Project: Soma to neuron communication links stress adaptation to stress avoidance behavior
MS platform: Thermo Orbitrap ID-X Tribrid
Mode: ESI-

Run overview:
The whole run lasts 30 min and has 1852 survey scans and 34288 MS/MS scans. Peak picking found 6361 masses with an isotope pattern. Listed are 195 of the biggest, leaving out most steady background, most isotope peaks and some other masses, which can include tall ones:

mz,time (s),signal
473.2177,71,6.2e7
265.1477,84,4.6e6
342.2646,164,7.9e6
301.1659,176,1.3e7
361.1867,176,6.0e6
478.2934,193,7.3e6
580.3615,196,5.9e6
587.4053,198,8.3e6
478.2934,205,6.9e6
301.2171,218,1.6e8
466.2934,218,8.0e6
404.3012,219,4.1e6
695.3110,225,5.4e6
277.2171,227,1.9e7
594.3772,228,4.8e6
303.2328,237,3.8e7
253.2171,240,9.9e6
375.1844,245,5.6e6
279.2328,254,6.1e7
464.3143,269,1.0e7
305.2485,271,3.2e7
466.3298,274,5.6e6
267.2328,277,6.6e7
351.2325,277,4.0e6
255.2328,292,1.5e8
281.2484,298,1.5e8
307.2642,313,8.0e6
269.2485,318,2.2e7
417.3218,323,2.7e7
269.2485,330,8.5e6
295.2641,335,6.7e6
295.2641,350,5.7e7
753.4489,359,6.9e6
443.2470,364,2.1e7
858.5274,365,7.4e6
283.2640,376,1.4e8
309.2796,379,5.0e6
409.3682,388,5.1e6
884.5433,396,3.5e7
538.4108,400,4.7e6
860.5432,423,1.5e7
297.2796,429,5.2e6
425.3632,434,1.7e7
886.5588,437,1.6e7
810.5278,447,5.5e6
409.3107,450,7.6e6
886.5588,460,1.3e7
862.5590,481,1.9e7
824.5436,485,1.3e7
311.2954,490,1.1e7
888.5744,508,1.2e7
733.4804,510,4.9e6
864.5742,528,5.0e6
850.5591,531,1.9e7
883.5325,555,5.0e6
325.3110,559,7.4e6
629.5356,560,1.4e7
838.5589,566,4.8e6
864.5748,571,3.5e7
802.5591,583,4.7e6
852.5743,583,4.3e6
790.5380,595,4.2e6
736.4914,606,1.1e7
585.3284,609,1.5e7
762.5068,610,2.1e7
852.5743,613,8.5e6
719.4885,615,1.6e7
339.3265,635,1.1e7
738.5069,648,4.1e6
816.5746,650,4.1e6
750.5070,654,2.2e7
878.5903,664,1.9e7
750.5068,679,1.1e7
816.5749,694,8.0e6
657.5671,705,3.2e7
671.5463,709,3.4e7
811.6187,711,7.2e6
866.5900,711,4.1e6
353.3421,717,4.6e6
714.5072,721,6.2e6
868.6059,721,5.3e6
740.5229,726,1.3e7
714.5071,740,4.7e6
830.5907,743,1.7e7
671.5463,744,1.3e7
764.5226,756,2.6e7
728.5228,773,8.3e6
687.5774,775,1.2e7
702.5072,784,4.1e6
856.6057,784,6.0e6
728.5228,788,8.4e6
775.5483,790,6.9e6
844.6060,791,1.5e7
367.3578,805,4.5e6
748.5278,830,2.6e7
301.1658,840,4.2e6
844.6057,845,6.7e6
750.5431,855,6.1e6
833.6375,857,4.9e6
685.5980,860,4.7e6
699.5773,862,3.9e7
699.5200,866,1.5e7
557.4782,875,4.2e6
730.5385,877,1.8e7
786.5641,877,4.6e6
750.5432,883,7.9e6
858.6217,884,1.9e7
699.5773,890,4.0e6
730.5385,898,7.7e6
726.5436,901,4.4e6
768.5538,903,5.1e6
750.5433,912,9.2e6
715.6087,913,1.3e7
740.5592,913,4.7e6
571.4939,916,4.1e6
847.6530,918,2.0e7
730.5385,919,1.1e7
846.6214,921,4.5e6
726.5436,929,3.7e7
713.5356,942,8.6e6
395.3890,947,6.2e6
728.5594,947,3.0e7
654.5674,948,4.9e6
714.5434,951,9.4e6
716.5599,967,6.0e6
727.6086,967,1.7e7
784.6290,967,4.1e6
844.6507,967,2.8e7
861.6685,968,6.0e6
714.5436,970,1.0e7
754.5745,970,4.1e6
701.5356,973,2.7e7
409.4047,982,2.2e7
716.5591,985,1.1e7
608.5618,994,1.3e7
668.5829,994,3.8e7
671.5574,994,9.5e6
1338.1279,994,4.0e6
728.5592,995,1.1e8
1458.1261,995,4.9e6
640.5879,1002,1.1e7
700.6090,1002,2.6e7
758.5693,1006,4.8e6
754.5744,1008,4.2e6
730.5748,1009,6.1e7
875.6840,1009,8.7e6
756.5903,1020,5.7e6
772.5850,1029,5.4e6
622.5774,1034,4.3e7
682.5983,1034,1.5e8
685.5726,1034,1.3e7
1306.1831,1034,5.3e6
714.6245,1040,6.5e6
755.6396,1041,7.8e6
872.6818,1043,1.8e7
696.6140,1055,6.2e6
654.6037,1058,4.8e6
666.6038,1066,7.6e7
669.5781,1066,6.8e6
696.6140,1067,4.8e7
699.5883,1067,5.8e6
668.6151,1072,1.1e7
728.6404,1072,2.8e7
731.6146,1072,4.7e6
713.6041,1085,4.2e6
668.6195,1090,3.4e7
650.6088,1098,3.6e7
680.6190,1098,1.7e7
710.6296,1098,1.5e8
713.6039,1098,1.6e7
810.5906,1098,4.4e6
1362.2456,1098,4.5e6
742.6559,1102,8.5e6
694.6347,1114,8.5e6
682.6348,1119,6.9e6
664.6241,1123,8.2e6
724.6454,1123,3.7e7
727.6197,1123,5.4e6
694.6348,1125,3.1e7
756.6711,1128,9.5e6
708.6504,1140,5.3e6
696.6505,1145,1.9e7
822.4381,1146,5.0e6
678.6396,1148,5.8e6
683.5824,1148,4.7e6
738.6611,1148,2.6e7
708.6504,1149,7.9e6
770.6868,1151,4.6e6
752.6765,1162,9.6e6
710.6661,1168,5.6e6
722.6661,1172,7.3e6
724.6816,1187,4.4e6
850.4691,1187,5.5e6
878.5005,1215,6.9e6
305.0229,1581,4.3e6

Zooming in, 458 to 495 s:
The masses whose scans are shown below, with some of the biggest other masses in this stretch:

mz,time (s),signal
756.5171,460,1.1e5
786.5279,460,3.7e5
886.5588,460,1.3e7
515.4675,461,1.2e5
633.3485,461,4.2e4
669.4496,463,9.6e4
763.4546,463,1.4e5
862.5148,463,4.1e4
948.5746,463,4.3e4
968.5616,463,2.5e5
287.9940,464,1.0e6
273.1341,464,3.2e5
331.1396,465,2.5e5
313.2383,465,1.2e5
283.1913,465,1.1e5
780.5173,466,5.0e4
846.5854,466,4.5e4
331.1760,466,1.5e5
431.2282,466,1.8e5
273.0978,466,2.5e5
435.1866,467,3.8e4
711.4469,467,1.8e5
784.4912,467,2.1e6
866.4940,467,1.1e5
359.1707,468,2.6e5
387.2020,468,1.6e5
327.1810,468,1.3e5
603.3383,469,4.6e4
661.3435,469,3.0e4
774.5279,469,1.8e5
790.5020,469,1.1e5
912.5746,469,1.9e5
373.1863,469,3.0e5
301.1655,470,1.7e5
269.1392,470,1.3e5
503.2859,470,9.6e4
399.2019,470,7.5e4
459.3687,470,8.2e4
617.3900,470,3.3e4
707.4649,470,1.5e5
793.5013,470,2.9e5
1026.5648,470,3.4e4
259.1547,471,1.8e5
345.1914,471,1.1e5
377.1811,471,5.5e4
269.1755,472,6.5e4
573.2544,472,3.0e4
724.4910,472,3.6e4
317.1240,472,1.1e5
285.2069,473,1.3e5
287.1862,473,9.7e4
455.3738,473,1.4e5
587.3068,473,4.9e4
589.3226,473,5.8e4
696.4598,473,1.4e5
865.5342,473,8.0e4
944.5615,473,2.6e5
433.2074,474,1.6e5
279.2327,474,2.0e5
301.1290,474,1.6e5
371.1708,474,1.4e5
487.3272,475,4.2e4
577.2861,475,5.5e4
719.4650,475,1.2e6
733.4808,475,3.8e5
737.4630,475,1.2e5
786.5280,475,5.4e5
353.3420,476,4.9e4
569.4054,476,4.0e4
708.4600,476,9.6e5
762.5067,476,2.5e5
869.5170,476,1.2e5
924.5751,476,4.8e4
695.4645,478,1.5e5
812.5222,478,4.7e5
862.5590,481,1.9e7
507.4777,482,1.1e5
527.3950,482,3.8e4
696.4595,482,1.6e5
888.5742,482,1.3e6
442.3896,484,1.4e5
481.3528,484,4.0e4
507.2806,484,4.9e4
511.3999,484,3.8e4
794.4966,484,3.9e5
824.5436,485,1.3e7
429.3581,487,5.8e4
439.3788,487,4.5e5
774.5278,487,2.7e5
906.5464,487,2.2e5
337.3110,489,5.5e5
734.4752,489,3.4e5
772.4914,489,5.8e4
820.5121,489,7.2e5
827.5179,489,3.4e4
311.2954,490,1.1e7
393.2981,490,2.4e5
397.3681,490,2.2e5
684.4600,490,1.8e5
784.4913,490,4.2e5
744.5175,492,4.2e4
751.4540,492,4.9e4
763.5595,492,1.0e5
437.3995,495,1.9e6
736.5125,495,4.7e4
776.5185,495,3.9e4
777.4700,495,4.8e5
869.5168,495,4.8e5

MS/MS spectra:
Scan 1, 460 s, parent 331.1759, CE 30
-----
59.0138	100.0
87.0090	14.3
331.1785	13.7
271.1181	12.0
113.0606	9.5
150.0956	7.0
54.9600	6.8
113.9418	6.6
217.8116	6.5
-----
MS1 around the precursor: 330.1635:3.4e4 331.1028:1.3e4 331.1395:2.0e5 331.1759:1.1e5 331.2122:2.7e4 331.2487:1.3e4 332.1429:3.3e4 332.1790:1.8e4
Composition C16H27O7-; not identified further.
Peak formulas, by exact mass:
- 331.1785 = C16H27O7- (precursor)
- 271.1181 = C13H19O6- loss of C3H8O
- 113.0606 = C6H9O2-
- 87.0090 = C3H3O3-
- 59.0138 = C2H3O2-

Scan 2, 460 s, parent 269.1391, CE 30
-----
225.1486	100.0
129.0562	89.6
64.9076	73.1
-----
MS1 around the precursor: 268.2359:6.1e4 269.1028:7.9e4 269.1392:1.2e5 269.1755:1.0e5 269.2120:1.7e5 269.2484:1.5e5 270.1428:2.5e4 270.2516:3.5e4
Composition C14H21O5-; not identified further.
Peak formulas, by exact mass:
- 225.1486 = C13H21O3- loss of CO2
- 129.0562 = C6H9O3- loss of C8H12O2

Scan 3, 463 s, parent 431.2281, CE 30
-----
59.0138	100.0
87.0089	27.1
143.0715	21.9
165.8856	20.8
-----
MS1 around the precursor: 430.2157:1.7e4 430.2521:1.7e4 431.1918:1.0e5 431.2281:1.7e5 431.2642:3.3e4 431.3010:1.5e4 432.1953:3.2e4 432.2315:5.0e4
Composition C21H35O9-; not identified further. This scan alone may not settle the call.
Peak formulas, by exact mass:
- 143.0715 = C7H11O3-
- 87.0089 = C3H3O3-
- 59.0138 = C2H3O2-

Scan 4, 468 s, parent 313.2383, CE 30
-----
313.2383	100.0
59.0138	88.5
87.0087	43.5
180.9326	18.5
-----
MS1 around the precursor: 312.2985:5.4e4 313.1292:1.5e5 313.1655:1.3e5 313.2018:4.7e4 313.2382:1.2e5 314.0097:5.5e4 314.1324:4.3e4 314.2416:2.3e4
Composition C18H33O4-; not identified further.
Peak formulas, by exact mass:
- 313.2383 = C18H33O4- (precursor)
- 87.0087 = C3H3O3-
- 59.0138 = C2H3O2-

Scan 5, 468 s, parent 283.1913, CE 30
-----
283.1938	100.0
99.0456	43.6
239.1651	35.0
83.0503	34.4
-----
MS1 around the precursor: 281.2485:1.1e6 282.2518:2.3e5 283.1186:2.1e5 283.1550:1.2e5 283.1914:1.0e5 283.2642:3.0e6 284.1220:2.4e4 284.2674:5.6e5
Composition C16H27O4-; not identified further.
Peak formulas, by exact mass:
- 283.1938 = C16H27O4- (precursor)
- 239.1651 = C14H23O3- loss of C2H4O
- 99.0456 = C5H7O2- loss of C11H20O2
- 83.0503 = C5H7O-

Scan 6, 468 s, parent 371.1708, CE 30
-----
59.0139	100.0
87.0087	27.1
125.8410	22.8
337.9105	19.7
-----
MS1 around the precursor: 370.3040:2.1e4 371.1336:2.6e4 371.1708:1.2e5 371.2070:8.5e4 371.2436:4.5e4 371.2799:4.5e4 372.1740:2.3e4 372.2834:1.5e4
Composition C18H27O8-; not identified further.
Peak formulas, by exact mass:
- 87.0087 = C3H3O3-
- 59.0139 = C2H3O2-

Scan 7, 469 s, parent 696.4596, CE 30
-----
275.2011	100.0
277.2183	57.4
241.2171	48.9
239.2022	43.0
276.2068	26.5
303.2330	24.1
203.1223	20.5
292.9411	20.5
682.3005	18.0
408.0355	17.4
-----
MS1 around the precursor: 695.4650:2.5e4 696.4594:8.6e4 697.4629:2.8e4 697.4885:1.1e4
Ion formula probably C38H67NO8P-.
Peak formulas, by exact mass:
- 303.2330 = C20H31O2-
- 275.2011 = C18H27O2-
- 241.2171 = C15H29O2-
- 239.2022 = C15H27O2-

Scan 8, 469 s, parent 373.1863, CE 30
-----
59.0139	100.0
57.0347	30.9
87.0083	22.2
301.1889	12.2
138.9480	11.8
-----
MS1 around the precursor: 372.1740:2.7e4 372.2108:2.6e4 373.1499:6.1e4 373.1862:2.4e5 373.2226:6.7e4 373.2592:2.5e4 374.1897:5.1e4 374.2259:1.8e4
Composition C18H29O8-; not identified further.
Peak formulas, by exact mass:
- 87.0083 = C3H3O3-
- 59.0139 = C2H3O2-
- 57.0347 = C3H5O-

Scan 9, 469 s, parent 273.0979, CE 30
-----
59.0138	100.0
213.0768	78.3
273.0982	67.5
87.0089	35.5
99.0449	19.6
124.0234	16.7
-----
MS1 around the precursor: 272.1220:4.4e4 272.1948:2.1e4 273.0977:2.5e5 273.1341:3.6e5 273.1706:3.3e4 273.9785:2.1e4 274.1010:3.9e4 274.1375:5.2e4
Composition C12H17O7-; not identified further.
Peak formulas, by exact mass:
- 273.0982 = C12H17O7- (precursor)
- 213.0768 = C10H13O5- loss of C2H4O2
- 99.0449 = C5H7O2- loss of C7H10O5
- 87.0089 = C3H3O3- loss of C9H14O4
- 59.0138 = C2H3O2-

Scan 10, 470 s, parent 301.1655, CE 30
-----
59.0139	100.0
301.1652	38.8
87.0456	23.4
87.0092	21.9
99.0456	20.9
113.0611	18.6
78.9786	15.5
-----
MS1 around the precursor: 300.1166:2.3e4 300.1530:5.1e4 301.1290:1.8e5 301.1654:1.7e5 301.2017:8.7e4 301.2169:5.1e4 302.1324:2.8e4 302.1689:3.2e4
Composition C15H25O6-; not identified further.
Peak formulas, by exact mass:
- 301.1652 = C15H25O6- (precursor)
- 113.0611 = C6H9O2- loss of C9H16O4
- 99.0456 = C5H7O2-
- 87.0456 = C4H7O2-
- 87.0092 = C3H3O3-
- 59.0139 = C2H3O2-

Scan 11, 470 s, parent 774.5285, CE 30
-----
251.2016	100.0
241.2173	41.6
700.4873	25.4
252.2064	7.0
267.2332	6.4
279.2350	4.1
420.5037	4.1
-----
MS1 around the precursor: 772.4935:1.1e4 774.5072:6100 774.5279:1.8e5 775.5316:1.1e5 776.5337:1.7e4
Ion formula probably C41H77NO10P-.
Peak formulas, by exact mass:
- 267.2332 = C17H31O2-
- 251.2016 = C16H27O2-
- 241.2173 = C15H29O2-

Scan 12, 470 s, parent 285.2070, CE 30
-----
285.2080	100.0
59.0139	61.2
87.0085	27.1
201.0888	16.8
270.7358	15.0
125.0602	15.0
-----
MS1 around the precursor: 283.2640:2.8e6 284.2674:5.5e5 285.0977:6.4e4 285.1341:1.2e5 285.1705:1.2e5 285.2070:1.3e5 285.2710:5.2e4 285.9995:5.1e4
Composition C16H29O4-; not identified further.
Peak formulas, by exact mass:
- 285.2080 = C16H29O4- (precursor)
- 125.0602 = C7H9O2- loss of C9H20O2
- 87.0085 = C3H3O3- loss of C13H26O
- 59.0139 = C2H3O2-

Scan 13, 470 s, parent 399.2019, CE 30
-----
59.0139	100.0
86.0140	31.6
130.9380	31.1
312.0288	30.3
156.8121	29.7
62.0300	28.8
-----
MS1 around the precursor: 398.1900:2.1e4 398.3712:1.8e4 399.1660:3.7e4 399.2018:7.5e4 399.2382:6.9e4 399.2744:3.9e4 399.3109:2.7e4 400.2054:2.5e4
Composition C20H31O8-; not identified further. This scan alone may not settle the call. The spectrum may be mixed.

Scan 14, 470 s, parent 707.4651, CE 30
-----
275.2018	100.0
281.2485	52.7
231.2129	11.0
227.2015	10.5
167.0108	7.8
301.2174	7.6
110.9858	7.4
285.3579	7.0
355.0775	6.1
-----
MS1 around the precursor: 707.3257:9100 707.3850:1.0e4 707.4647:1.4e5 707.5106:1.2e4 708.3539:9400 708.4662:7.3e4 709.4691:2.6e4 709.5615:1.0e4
[M-H]- of C40H69O8P; a weak lead is CCC=CCC=CCC=CCC=CCCCCC(=O)OC(COC(=O)CCCCCCCC=CCCCCCCCC)COP(=O)(O)OC or something close to it. Class: Glycerophospholipids.
Peak formulas, by exact mass:
- 301.2174 = C20H29O2-
- 281.2485 = C18H33O2-
- 275.2018 = C18H27O2-
- 227.2015 = C14H27O2-
- 167.0108 = C4H8O5P-
- 110.9858 = CH4O4P-

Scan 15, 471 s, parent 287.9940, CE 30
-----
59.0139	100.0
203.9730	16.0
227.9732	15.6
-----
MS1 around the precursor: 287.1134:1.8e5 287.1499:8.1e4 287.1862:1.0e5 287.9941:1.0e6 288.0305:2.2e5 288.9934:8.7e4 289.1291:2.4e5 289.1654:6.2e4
Precursor loses C2H4O2 to 227.9732. Tentative formulas, best first: C8H8N3O5P2- 0.67; C6H11NO8PS- 0.18. The first would be C8H9N3O5P2 as [M-H]-. If C8H8N3O5P2-: fragments: 227.9732 C6H4N3O3P2-, 203.9730 C4H4N3O3P2-, 59.0139 C2H3O2-.

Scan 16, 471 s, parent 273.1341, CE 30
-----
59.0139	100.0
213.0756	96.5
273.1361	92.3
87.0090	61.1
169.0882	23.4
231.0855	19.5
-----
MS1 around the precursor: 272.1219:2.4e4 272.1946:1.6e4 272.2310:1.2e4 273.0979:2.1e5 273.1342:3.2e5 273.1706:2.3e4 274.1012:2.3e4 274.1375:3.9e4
No confident match or formula.

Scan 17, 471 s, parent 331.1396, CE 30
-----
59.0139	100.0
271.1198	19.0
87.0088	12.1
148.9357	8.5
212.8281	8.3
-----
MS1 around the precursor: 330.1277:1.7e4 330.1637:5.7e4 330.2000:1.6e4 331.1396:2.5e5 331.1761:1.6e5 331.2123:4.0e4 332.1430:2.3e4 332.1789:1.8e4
Composition C15H23O8-; not identified further.
Peak formulas, by exact mass:
- 87.0088 = C3H3O3-
- 59.0139 = C2H3O2-

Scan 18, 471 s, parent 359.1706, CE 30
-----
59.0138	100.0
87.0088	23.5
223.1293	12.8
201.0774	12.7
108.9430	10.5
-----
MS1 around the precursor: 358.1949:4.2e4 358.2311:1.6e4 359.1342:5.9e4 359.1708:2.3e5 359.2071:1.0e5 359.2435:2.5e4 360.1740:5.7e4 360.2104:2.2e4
Composition C17H27O8-; not identified further.
Peak formulas, by exact mass:
- 201.0774 = C9H13O5- loss of C8H14O3
- 87.0088 = C3H3O3-
- 59.0138 = C2H3O2-

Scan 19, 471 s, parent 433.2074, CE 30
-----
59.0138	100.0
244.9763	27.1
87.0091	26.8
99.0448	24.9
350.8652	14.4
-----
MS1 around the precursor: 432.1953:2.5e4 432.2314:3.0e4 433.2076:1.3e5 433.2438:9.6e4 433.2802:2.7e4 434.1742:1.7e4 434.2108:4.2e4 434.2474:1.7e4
Ion formula probably C20H33O10-. This scan alone may not settle the call. The spectrum may be mixed.
Peak formulas, by exact mass:
- 99.0448 = C5H7O2-
- 87.0091 = C3H3O3-
- 59.0138 = C2H3O2-

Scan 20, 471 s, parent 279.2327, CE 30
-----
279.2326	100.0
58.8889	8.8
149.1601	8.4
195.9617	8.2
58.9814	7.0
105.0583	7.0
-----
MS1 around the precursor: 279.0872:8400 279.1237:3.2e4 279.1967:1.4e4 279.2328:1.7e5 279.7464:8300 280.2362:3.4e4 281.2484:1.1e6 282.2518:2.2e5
Composition C18H31O2-; not identified further. Possibly formed in the source.

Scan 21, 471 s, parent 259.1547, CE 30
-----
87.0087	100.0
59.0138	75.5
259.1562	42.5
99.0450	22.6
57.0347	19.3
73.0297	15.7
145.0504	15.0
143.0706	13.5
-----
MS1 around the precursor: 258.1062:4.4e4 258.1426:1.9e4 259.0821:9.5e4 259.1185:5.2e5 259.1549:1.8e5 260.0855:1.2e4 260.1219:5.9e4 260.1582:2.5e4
Composition C13H23O5-; not identified further.
Peak formulas, by exact mass:
- 259.1562 = C13H23O5- (precursor)
- 145.0504 = C6H9O4- loss of C7H14O
- 143.0706 = C7H11O3- loss of C6H12O2
- 99.0450 = C5H7O2- loss of C8H16O3
- 87.0087 = C3H3O3- loss of C10H20O2
- 73.0297 = C3H5O2- loss of C10H18O3
- 59.0138 = C2H3O2-
- 57.0347 = C3H5O-

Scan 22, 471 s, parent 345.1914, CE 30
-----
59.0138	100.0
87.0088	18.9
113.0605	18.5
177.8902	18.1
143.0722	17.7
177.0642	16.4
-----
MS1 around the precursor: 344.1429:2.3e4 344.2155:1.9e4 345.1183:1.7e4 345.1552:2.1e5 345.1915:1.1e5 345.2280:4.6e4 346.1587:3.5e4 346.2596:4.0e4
Composition C17H29O7-; not identified further.
Peak formulas, by exact mass:
- 143.0722 = C7H11O3-
- 113.0605 = C6H9O2-
- 87.0088 = C3H3O3-
- 59.0138 = C2H3O2-

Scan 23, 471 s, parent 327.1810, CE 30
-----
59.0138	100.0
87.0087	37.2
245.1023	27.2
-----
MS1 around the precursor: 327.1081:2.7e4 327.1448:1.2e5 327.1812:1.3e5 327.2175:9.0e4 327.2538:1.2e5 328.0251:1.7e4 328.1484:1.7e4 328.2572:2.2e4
Composition C17H27O6-; not identified further.
Peak formulas, by exact mass:
- 245.1023 = C11H17O6- loss of C6H10
- 87.0087 = C3H3O3-
- 59.0138 = C2H3O2-

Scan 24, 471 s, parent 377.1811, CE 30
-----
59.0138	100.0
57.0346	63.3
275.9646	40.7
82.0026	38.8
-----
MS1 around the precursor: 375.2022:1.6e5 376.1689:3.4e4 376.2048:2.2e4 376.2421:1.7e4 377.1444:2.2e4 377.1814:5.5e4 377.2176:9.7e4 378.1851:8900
Composition C17H29O9-; not identified further.
Peak formulas, by exact mass:
- 59.0138 = C2H3O2-
- 57.0346 = C3H5O-

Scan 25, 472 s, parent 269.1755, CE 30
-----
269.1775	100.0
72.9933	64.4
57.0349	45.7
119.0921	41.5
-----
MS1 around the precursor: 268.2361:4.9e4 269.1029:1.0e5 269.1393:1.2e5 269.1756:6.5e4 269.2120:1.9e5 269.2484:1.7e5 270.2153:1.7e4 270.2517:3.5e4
Composition C15H25O4-; not identified further.
Peak formulas, by exact mass:
- 269.1775 = C15H25O4- (precursor)
- 72.9933 = C2HO3- loss of C13H24O
- 57.0349 = C3H5O-

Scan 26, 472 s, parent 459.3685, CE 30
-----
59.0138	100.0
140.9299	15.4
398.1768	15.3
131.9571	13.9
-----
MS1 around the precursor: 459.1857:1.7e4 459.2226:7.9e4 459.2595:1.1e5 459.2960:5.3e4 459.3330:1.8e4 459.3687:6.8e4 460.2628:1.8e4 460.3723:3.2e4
Ion formula probably C26H51O6-. The spectrum may be mixed.
Peak formulas, by exact mass:
- 59.0138 = C2H3O2-

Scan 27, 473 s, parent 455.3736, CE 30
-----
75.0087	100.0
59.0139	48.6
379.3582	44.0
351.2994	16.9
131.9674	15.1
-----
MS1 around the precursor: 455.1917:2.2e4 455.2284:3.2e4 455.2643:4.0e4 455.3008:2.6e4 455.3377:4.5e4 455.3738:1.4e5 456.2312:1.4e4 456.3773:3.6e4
Tentative formulas, best first: C27H51O5- 0.91. If C27H51O5-: peaks explained: 379.3582 C25H47O2-, 75.0087 C2H3O3-, 59.0139 C2H3O2-. The spectrum may be mixed.

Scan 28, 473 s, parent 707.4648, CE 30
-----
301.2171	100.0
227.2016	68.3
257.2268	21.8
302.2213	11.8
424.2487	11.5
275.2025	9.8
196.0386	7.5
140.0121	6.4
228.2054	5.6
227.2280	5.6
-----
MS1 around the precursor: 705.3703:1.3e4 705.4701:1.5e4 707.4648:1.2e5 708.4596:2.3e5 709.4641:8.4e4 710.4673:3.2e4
C40H68O8P-; most likely C40H69O8P as [M-H]-. No structure assigned. Class: Glycerophospholipids.
Ranked candidates for C40H69O8P [M-H]-:
- CCC=CCC=CCC=CCC=CCC=CCCCC(=O)OC(COC(=O)CCCCCCCCCCCCCC)COP(=O)(O)OCC 13%
- CCC=CCC=CCC=CCC=CCC=CCCCC(=O)OC(COC(=O)CCCCCCCCCCCCC)COP(=O)(O)OCCC (in silico) 10%
- CCC=CCC=CCC=CCC=CCC=CCCCC(=O)OC(COC(=O)CCCCCCCCCCCCCCC)COP(=O)(O)OC 3%
- CCC=CCC=CCC=CCC=CCCCCC(=O)OC(COC(=O)CCCCCCCC=CCCCCCCC)COP(=O)(O)OCC 3%
- CCC=CCC=CCC=CCC=CCC=CCCCCCC(=O)OC(COC(=O)CCCCCCCCCCCCC)COP(=O)(O)OC 3%
- none of these 68%
Peak formulas, by exact mass:
- 301.2171 = C20H29O2-
- 275.2025 = C18H27O2-
- 257.2268 = C19H29-
- 227.2016 = C14H27O2-

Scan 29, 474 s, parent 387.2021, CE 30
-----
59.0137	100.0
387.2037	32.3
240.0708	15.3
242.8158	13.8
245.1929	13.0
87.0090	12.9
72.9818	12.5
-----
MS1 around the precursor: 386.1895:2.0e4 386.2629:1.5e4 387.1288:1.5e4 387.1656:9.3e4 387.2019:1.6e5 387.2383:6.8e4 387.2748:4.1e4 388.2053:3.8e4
Composition C19H31O8-; not identified further. This scan alone may not settle the call. The spectrum may be mixed.
Peak formulas, by exact mass:
- 387.2037 = C19H31O8- (precursor)
- 87.0090 = C3H3O3-
- 59.0137 = C2H3O2-

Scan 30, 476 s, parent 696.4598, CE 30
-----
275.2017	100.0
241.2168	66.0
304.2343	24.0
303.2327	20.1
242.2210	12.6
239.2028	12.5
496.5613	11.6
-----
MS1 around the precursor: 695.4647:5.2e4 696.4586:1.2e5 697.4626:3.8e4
C38H67NO8P-; most likely C38H68NO8P as [M-H]-. No structure assigned. Class: Glycerophospholipids.
Peak formulas, by exact mass:
- 303.2327 = C20H31O2-
- 275.2017 = C18H27O2-
- 241.2168 = C15H29O2-

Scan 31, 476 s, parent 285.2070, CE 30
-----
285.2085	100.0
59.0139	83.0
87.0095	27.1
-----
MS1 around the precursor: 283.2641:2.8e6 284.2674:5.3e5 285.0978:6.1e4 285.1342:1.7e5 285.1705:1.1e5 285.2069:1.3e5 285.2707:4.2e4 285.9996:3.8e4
Composition C16H29O4-; not identified further.
Peak formulas, by exact mass:
- 285.2085 = C16H29O4- (precursor)
- 87.0095 = C3H3O3- loss of C13H26O
- 59.0139 = C2H3O2-

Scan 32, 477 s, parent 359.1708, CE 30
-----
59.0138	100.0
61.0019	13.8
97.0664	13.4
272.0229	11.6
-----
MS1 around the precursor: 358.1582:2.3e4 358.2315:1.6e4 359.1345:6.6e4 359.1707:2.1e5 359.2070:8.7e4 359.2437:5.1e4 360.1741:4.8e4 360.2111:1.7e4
Composition C17H27O8-; not identified further.
Peak formulas, by exact mass:
- 97.0664 = C6H9O-
- 59.0138 = C2H3O2-

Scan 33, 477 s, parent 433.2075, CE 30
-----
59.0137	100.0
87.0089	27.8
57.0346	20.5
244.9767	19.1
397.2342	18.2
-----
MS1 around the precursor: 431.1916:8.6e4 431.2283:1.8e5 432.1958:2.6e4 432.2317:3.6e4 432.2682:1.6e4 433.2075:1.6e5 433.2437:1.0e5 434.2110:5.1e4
Ion formula probably C20H33O10-.
Peak formulas, by exact mass:
- 87.0089 = C3H3O3-
- 59.0137 = C2H3O2-
- 57.0346 = C3H5O-

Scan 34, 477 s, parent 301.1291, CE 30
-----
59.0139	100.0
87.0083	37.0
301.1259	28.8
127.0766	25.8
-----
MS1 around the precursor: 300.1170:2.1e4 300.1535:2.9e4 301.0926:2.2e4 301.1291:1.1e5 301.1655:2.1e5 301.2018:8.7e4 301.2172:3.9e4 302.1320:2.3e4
Composition C14H21O7-; not identified further.
Peak formulas, by exact mass:
- 301.1259 = C14H21O7- (precursor)
- 127.0766 = C7H11O2- loss of C7H10O5
- 87.0083 = C3H3O3-
- 59.0139 = C2H3O2-

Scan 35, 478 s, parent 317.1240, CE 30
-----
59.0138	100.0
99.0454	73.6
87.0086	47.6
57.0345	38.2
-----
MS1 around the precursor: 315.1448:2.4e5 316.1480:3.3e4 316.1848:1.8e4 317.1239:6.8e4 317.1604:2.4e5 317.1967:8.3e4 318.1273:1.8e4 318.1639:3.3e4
Composition C14H21O8-; not identified further.
Peak formulas, by exact mass:
- 99.0454 = C5H7O2-
- 87.0086 = C3H3O3-
- 59.0138 = C2H3O2-
- 57.0345 = C3H5O-

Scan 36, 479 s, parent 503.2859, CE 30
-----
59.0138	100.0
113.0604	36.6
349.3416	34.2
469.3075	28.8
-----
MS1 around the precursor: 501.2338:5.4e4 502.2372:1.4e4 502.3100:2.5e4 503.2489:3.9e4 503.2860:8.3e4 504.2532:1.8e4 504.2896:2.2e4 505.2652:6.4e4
Composition C25H43O10-; not identified further. Another ion of the same compound would help confirm this.
Peak formulas, by exact mass:
- 113.0604 = C6H9O2-
- 59.0138 = C2H3O2-

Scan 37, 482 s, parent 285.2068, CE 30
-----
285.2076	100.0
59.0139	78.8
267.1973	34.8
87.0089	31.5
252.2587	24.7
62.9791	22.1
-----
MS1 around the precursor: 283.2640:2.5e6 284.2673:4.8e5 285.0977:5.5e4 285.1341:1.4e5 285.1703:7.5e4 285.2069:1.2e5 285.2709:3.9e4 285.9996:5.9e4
C16H29O4-; most likely C16H30O4 as [M-H]-. No structure assigned. The spectrum may be mixed.
Peak formulas, by exact mass:
- 285.2076 = C16H29O4- (precursor)
- 267.1973 = C16H27O3- loss of H2O
- 87.0089 = C3H3O3- loss of C13H26O
- 59.0139 = C2H3O2-

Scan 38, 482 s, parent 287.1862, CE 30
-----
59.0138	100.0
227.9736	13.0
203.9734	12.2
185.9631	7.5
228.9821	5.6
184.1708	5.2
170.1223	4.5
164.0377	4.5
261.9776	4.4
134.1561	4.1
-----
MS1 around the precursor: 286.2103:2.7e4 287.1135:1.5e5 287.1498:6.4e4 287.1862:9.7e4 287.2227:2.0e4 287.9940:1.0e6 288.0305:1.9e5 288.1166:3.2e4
Ion formula probably C15H27O5-. Another ion of the same compound would help confirm this. The spectrum may be mixed.
Peak formulas, by exact mass:
- 59.0138 = C2H3O2-

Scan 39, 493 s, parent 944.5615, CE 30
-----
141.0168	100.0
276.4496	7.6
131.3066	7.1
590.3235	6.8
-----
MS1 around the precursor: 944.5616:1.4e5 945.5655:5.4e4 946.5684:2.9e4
Ion formula probably C50H84NNaO12P-. Another ion of the same compound would help confirm this.
Peak formulas, by exact mass:
- 141.0168 = C4H6NaO4-

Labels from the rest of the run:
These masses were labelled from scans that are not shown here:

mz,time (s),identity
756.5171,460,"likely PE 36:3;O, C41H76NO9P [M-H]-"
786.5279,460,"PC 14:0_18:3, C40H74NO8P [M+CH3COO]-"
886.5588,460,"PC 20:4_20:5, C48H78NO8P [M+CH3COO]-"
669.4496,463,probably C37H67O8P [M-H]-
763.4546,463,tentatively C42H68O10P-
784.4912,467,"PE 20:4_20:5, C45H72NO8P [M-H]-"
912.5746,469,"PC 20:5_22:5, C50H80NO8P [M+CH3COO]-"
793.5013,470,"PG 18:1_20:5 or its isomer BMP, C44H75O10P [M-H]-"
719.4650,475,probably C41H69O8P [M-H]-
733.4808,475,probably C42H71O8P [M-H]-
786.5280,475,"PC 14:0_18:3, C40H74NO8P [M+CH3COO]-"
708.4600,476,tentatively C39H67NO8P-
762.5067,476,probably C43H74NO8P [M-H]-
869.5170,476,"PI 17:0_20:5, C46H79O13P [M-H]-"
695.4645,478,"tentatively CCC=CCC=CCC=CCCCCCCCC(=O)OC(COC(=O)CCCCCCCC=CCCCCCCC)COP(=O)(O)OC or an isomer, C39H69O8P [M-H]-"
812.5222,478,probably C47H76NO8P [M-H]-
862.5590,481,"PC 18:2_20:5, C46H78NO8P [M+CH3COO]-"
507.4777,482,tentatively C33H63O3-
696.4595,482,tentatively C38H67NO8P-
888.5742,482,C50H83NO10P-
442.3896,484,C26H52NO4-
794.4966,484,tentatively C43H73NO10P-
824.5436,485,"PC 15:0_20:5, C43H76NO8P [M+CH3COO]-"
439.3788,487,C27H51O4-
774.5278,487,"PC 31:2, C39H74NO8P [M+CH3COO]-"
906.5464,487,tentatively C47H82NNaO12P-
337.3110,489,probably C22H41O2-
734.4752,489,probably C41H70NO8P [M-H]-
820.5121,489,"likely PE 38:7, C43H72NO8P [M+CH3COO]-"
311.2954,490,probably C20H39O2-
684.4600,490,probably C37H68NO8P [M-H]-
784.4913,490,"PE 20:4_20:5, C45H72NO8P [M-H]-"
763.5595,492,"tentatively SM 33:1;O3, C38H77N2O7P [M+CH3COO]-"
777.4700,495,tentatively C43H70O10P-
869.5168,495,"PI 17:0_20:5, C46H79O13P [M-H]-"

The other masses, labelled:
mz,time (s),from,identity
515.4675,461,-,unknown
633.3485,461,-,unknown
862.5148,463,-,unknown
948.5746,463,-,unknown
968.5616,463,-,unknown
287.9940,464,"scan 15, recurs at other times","unknown (perhaps background, or a peak's tail)"
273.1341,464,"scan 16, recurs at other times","unknown (perhaps background, or a peak's tail)"
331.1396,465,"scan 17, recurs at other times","C15H23O8- (perhaps background, or a peak's tail)"
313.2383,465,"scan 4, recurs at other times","C18H33O4- (perhaps background, or a peak's tail)"
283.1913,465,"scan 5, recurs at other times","C16H27O4- (perhaps background, or a peak's tail)"
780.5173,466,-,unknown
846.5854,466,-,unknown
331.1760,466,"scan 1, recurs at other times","C16H27O7- (perhaps background, or a peak's tail)"
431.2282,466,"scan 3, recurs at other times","probably C21H35O9- (perhaps background, or a peak's tail)"
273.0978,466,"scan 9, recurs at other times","C12H17O7- (perhaps background, or a peak's tail)"
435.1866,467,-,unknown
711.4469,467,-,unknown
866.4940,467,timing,probably [M-H+CH3COONa]- of the molecule that gives 784.4912 (PE 20:4_20:5)
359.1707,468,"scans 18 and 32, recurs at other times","C17H27O8- (perhaps background, or a peak's tail)"
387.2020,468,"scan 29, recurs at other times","probably C19H31O8- (the spectrum may be mixed) (perhaps background, or a peak's tail)"
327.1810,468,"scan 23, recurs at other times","C17H27O6- (perhaps background, or a peak's tail)"
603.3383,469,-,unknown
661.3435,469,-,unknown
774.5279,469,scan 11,tentatively C41H77NO10P-
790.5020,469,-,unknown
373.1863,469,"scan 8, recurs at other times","C18H29O8- (perhaps background, or a peak's tail)"
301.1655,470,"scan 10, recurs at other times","C15H25O6- (perhaps background, or a peak's tail)"
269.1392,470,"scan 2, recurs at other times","C14H21O5- (perhaps background, or a peak's tail)"
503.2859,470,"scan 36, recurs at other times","probably C25H43O10- (perhaps background, or a peak's tail)"
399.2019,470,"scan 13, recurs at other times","probably C20H31O8- (the spectrum may be mixed) (perhaps background, or a peak's tail)"
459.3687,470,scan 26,tentatively C26H51O6- (the spectrum may be mixed)
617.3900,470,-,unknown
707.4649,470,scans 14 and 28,"tentatively CCC=CCC=CCC=CCC=CCCCCC(=O)OC(COC(=O)CCCCCCCC=CCCCCCCCC)COP(=O)(O)OC or an isomer, C40H69O8P [M-H]-"
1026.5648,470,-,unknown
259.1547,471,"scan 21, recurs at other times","C13H23O5- (perhaps background, or a peak's tail)"
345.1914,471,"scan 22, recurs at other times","C17H29O7- (perhaps background, or a peak's tail)"
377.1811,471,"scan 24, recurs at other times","C17H29O9- (perhaps background, or a peak's tail)"
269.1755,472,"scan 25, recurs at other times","C15H25O4- (perhaps background, or a peak's tail)"
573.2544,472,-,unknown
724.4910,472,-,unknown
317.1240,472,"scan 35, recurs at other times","C14H21O8- (perhaps background, or a peak's tail)"
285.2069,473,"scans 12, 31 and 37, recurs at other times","probably C16H30O4 [M-H]- (the spectrum may be mixed) (perhaps background, or a peak's tail)"
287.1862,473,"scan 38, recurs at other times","tentatively C15H27O5- (the spectrum may be mixed) (perhaps background, or a peak's tail)"
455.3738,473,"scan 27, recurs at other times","unknown (perhaps background, or a peak's tail)"
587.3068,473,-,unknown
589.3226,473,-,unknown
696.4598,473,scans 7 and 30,probably C38H68NO8P [M-H]-
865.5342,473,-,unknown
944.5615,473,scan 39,tentatively C50H84NNaO12P-
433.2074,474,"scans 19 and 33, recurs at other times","tentatively C20H33O10- (the spectrum may be mixed) (perhaps background, or a peak's tail)"
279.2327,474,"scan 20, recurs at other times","probably C18H31O2- (perhaps background, or a peak's tail)"
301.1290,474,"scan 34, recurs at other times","C14H21O7- (perhaps background, or a peak's tail)"
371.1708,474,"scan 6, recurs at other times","C18H27O8- (perhaps background, or a peak's tail)"
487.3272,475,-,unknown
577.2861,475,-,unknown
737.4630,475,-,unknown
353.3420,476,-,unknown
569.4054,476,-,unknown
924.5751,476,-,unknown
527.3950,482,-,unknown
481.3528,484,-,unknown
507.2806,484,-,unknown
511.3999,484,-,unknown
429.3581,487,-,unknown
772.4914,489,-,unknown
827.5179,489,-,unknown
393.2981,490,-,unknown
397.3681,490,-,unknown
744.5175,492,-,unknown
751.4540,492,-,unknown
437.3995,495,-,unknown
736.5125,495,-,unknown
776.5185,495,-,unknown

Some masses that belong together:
- At 467 s, 2 masses probably come from one molecule, PE 20:4_20:5 (C45H72NO8P): 784.4912 [M-H]- and 866.4940 [M-H+CH3COONa]-.